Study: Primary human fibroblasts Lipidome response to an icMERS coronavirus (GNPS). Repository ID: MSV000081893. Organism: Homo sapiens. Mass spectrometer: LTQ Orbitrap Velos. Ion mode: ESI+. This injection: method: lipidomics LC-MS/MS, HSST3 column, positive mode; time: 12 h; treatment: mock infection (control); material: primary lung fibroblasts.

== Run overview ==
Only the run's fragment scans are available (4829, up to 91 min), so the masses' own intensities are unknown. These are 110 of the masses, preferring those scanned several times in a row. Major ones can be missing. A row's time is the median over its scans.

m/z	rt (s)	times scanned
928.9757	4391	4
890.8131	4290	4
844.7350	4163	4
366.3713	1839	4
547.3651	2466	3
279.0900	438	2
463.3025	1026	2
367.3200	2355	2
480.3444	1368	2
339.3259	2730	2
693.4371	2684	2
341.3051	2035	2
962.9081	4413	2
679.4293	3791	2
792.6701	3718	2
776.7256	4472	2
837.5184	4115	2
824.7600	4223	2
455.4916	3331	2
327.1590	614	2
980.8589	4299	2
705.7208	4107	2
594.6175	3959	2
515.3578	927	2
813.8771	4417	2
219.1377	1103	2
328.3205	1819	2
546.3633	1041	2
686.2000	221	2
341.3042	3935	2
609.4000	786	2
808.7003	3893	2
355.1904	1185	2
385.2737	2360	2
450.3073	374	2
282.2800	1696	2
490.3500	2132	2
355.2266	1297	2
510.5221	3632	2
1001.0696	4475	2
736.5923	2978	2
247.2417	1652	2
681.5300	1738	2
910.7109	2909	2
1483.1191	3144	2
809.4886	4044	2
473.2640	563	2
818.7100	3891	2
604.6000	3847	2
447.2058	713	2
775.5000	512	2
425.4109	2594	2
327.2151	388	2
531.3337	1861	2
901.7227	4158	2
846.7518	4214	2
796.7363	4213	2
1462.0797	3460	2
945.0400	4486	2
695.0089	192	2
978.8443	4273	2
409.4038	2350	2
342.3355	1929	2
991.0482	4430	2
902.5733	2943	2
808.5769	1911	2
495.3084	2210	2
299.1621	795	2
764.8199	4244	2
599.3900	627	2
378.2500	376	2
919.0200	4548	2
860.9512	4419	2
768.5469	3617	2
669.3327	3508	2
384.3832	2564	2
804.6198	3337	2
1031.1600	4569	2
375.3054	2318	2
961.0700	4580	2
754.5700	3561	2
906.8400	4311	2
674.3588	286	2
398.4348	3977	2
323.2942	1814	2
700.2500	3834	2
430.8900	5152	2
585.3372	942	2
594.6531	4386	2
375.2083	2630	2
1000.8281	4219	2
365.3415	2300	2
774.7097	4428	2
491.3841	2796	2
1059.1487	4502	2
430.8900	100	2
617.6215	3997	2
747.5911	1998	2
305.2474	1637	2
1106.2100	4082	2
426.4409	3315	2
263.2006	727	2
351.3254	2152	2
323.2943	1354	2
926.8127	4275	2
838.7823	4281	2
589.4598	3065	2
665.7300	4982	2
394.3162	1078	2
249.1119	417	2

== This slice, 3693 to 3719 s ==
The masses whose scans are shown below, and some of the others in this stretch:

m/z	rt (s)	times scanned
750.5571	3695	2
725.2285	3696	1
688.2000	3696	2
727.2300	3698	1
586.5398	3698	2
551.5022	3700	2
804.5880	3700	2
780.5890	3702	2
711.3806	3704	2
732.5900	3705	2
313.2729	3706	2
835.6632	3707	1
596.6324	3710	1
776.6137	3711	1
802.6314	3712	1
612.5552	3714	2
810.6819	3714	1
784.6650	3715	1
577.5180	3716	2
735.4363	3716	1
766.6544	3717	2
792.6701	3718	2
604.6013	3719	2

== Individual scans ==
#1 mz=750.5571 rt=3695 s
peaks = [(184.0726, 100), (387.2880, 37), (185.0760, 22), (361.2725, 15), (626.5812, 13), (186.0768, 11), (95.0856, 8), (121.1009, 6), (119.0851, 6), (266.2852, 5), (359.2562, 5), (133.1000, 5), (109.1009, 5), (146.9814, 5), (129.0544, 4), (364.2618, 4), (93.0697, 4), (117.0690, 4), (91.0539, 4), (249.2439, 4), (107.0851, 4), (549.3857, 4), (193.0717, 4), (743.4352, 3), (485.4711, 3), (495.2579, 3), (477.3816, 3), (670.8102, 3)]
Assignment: Fragments with one fitting formula: 121.1009 C9H13+, 119.0851 C9H11+, 95.0856 C7H11+.

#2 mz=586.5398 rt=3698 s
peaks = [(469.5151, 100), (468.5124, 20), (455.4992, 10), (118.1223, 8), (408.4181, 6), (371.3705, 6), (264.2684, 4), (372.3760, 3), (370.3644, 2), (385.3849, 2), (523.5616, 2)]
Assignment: Ion formula probably C35H72NO5+. This scan alone may not settle the call.

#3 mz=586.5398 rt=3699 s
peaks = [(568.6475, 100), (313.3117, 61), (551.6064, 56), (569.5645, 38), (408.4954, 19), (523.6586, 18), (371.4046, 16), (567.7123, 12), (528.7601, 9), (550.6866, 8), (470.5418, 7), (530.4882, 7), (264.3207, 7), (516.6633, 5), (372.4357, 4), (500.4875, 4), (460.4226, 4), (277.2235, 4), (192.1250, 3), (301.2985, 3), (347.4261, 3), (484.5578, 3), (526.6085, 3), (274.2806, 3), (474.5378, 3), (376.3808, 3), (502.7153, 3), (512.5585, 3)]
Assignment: Ion formula probably C35H72NO5+. This scan alone may not settle the call.

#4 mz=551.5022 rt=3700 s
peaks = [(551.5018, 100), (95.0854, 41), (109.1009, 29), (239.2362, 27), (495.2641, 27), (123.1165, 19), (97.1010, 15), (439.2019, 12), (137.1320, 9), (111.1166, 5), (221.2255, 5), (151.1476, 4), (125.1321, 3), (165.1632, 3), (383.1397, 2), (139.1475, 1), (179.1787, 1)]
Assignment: Ion formula C35H67O4+; adduct and structure open. Class: Glycerolipids.
Peaks:
95.0854 C7H11+
97.1010 C7H13+
109.1009 C8H13+
111.1166 C8H15+
123.1165 C9H15+
125.1321 C9H17+
137.1320 C10H17+
151.1476 C11H19+
165.1632 C12H21+
221.2255 C16H29+
239.2362 C16H31O+
551.5018 C35H67O4+ precursor

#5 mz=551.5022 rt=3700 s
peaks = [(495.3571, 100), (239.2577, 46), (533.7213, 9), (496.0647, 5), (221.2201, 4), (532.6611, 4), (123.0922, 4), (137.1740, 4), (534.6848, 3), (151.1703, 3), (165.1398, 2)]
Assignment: Ion formula C35H67O4+; adduct and structure open. This scan alone may not settle the call.

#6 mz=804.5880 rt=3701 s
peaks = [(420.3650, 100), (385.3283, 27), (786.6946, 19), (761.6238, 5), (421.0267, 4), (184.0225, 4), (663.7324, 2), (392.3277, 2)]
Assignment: Ion formula C47H83NO7P+; adduct and structure open. This scan alone may not settle the call.

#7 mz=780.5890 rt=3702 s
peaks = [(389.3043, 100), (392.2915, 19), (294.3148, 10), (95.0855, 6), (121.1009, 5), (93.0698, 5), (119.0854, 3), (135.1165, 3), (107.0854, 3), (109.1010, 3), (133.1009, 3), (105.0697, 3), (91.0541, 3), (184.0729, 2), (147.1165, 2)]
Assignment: Ion formula C45H83NO7P+; adduct and structure open. Class: Glycerophospholipids.
Peaks:
93.0698 C7H9+
95.0855 C7H11+
121.1009 C9H13+
294.3148 C20H40N+
389.3043 C25H41O3+

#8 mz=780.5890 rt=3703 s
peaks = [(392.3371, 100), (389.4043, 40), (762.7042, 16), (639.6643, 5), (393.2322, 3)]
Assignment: Ion formula probably C45H83NO7P+.

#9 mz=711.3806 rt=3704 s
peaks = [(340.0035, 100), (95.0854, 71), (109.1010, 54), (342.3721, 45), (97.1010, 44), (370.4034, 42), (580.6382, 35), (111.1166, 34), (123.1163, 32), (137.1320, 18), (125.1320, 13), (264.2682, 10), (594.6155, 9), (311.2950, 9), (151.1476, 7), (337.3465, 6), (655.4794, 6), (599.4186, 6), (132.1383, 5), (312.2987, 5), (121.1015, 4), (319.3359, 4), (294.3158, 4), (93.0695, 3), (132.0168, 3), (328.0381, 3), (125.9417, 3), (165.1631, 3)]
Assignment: Fragments with one fitting formula: 151.1476 C11H19+, 137.1320 C10H17+, 125.1320 C9H17+, 123.1163 C9H15+, 111.1166 C8H15+, 109.1010 C8H13+, 97.1010 C7H13+, 95.0854 C7H11+.

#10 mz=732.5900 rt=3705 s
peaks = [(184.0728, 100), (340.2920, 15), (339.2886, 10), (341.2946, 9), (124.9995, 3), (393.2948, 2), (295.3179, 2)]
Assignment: Lipid: PC O-33:1 (C41H82NO7P, [M+H]+).
Peaks:
184.0728 C5H15NO4P+
339.2886 C21H39O3+

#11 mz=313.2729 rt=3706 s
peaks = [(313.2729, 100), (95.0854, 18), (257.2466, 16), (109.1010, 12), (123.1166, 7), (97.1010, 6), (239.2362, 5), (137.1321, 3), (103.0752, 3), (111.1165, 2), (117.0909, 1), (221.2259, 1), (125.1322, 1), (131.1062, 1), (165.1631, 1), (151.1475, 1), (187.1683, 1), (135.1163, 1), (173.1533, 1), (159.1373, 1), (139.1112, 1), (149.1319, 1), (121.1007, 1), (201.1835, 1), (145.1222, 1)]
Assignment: Probably MG 16:0, C19H38O4, as [M+H-H2O]+.
Peaks:
95.0854 C7H11+
97.1010 C7H13+
103.0752 C5H11O2+
109.1010 C8H13+
111.1165 C8H15+
117.0909 C6H13O2+ (C13H24O lost)
123.1166 C9H15+ (C10H22O3 lost)
125.1322 C9H17+ (C10H20O3 lost)
131.1062 C7H15O2+ (C12H22O lost)
137.1321 C10H17+ (C9H20O3 lost)
151.1475 C11H19+ (C8H18O3 lost)
165.1631 C12H21+ (C7H16O3 lost)
187.1683 C11H23O2+ (C8H14O lost)
221.2259 C16H29+ (C3H8O3 lost)
239.2362 C16H31O+ (C3H6O2 lost)
257.2466 C16H33O2+ (C3H4O lost)
313.2729 C19H37O3+ precursor

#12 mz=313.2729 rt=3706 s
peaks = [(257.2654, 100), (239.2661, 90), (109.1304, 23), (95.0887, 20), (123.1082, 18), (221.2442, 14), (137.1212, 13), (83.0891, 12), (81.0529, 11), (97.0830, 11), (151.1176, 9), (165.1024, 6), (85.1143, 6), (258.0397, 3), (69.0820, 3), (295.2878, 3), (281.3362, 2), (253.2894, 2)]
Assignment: Ion formula C19H37O3+; adduct and structure open. This scan alone may not settle the call.

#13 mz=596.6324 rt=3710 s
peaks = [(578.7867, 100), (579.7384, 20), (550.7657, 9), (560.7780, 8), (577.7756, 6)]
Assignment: Ion formula probably C39H82NO2+. This scan alone may not settle the call.

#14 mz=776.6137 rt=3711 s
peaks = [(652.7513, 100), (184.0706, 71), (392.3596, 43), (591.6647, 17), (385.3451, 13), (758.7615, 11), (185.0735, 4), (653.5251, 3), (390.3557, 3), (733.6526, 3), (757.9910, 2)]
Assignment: Ion formula probably C43H87NO8P+. This scan alone may not settle the call.

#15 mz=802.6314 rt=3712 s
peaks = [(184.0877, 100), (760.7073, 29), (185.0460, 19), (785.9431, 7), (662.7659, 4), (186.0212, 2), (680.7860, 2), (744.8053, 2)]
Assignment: Ion formula probably C45H89NO8P+. This scan alone may not settle the call.

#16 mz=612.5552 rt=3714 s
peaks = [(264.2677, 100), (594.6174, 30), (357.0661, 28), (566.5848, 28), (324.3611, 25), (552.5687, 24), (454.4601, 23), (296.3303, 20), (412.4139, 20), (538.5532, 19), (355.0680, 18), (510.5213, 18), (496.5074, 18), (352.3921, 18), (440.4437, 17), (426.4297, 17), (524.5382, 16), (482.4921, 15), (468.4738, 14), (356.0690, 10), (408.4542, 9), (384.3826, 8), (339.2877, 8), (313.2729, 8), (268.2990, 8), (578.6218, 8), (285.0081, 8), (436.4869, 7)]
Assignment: Ion formula probably C37H74NO5+.
Peaks:
264.2677 C18H34N+
268.2990 C18H38N+
296.3303 C20H42N+
313.2729 C19H37O3+
324.3611 C22H46N+
339.2877 C21H39O3+
352.3921 C24H50N+
384.3826 C24H50NO2+
408.4542 C28H58N+
412.4139 C26H54NO2+
426.4297 C27H56NO2+ (C10H18O3 lost)
436.4869 C30H62N+ (C7H12O5 lost)
440.4437 C28H58NO2+ (C9H16O3 lost)
454.4601 C29H60NO2+ (C8H14O3 lost)
468.4738 C30H62NO2+ (C7H12O3 lost)
482.4921 C31H64NO2+ (C6H10O3 lost)
496.5074 C32H66NO2+ (C5H8O3 lost)
510.5213 C33H68NO2+ (C4H6O3 lost)
524.5382 C34H70NO2+ (C3H4O3 lost)
538.5532 C35H72NO2+ (C2H2O3 lost)

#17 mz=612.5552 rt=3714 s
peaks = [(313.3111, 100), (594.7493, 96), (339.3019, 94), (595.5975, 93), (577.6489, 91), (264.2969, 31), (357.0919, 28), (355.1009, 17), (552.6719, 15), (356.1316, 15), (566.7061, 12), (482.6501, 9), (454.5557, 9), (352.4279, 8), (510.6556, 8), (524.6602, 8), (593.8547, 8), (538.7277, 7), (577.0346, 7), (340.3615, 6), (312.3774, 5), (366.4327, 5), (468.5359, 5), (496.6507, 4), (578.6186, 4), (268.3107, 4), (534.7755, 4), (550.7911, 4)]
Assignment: Ion formula probably C37H74NO5+.

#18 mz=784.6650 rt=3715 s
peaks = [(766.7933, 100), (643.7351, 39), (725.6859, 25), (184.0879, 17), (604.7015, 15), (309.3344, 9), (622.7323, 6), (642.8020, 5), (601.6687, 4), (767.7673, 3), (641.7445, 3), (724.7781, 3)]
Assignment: Ion formula probably C46H90NO8+. Another ion of the same compound would help confirm this. Much of the strong signal is not assigned to this ion.

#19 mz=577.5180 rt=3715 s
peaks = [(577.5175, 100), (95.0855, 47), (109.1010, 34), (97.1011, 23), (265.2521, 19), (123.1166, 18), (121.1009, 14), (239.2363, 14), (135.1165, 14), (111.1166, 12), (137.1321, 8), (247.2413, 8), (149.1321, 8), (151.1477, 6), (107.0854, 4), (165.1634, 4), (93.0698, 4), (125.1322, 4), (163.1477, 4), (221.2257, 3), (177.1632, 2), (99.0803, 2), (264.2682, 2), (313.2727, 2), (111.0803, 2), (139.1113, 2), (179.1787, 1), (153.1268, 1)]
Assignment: Ion formula C37H69O4+; adduct and structure open. Class: Glycerolipids.
Peaks:
93.0698 C7H9+
95.0855 C7H11+
97.1011 C7H13+
99.0803 C6H11O+
107.0854 C8H11+
109.1010 C8H13+
111.1166 C8H15+
121.1009 C9H13+
123.1166 C9H15+
125.1322 C9H17+
135.1165 C10H15+
137.1321 C10H17+
149.1321 C11H17+
151.1477 C11H19+
163.1477 C12H19+
165.1634 C12H21+
177.1632 C13H21+
221.2257 C16H29+
239.2363 C16H31O+
247.2413 C18H31+
265.2521 C18H33O+
577.5175 C37H69O4+ precursor

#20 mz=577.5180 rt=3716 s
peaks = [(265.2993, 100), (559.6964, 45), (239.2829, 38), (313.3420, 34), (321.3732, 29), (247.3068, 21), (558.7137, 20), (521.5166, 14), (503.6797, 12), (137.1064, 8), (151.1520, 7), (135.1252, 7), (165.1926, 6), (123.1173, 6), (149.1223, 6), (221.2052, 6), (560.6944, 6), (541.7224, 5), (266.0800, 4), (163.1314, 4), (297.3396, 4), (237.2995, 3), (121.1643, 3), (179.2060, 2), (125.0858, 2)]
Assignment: Ion formula C37H69O4+; adduct and structure open. This scan alone may not settle the call.

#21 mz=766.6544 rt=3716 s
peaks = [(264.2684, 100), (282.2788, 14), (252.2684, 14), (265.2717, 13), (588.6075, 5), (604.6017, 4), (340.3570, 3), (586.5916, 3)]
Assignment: Likely formula C46H89NO8 ([M+H-H2O]+, ion C46H88NO7+). Class: Sphingolipids.
Peaks:
252.2684 C17H34N+
264.2684 C18H34N+
282.2788 C18H36NO+
588.6075 C40H78NO+ (C6H10O6 lost)

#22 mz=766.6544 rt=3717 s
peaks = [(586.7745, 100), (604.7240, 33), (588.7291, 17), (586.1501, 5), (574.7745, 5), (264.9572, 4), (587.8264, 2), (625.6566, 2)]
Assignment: Ion formula C46H88NO7+; adduct and structure open. This scan alone may not settle the call. Much of the strong signal is not assigned to this ion.

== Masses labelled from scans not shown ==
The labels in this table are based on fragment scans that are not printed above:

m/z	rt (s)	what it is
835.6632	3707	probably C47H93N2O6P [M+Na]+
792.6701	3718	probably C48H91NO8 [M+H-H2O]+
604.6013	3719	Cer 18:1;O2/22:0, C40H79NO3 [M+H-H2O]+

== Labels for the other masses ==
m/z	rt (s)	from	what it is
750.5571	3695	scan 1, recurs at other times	unknown (perhaps background, or a peak's tail)
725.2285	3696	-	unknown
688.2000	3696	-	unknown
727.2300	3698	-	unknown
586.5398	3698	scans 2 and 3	tentatively C35H72NO5+
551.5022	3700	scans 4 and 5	C35H67O4+
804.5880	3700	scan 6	probably C47H83NO7P+
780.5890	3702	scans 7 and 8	C45H83NO7P+
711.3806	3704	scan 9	unknown
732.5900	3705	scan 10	PC O-33:1, C41H82NO7P [M+H]+
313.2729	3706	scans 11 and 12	likely MG 16:0, C19H38O4 [M+H-H2O]+
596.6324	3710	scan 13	tentatively C39H82NO2+
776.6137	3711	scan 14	tentatively C43H87NO8P+
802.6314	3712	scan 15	tentatively C45H89NO8P+
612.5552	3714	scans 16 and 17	tentatively C37H74NO5+
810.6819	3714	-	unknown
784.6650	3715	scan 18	tentatively C46H90NO8+ (the spectrum may be mixed)
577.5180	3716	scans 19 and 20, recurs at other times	C37H69O4+ (perhaps background, or a peak's tail)
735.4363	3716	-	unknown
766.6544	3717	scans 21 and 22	probably C46H89NO8 [M+H-H2O]+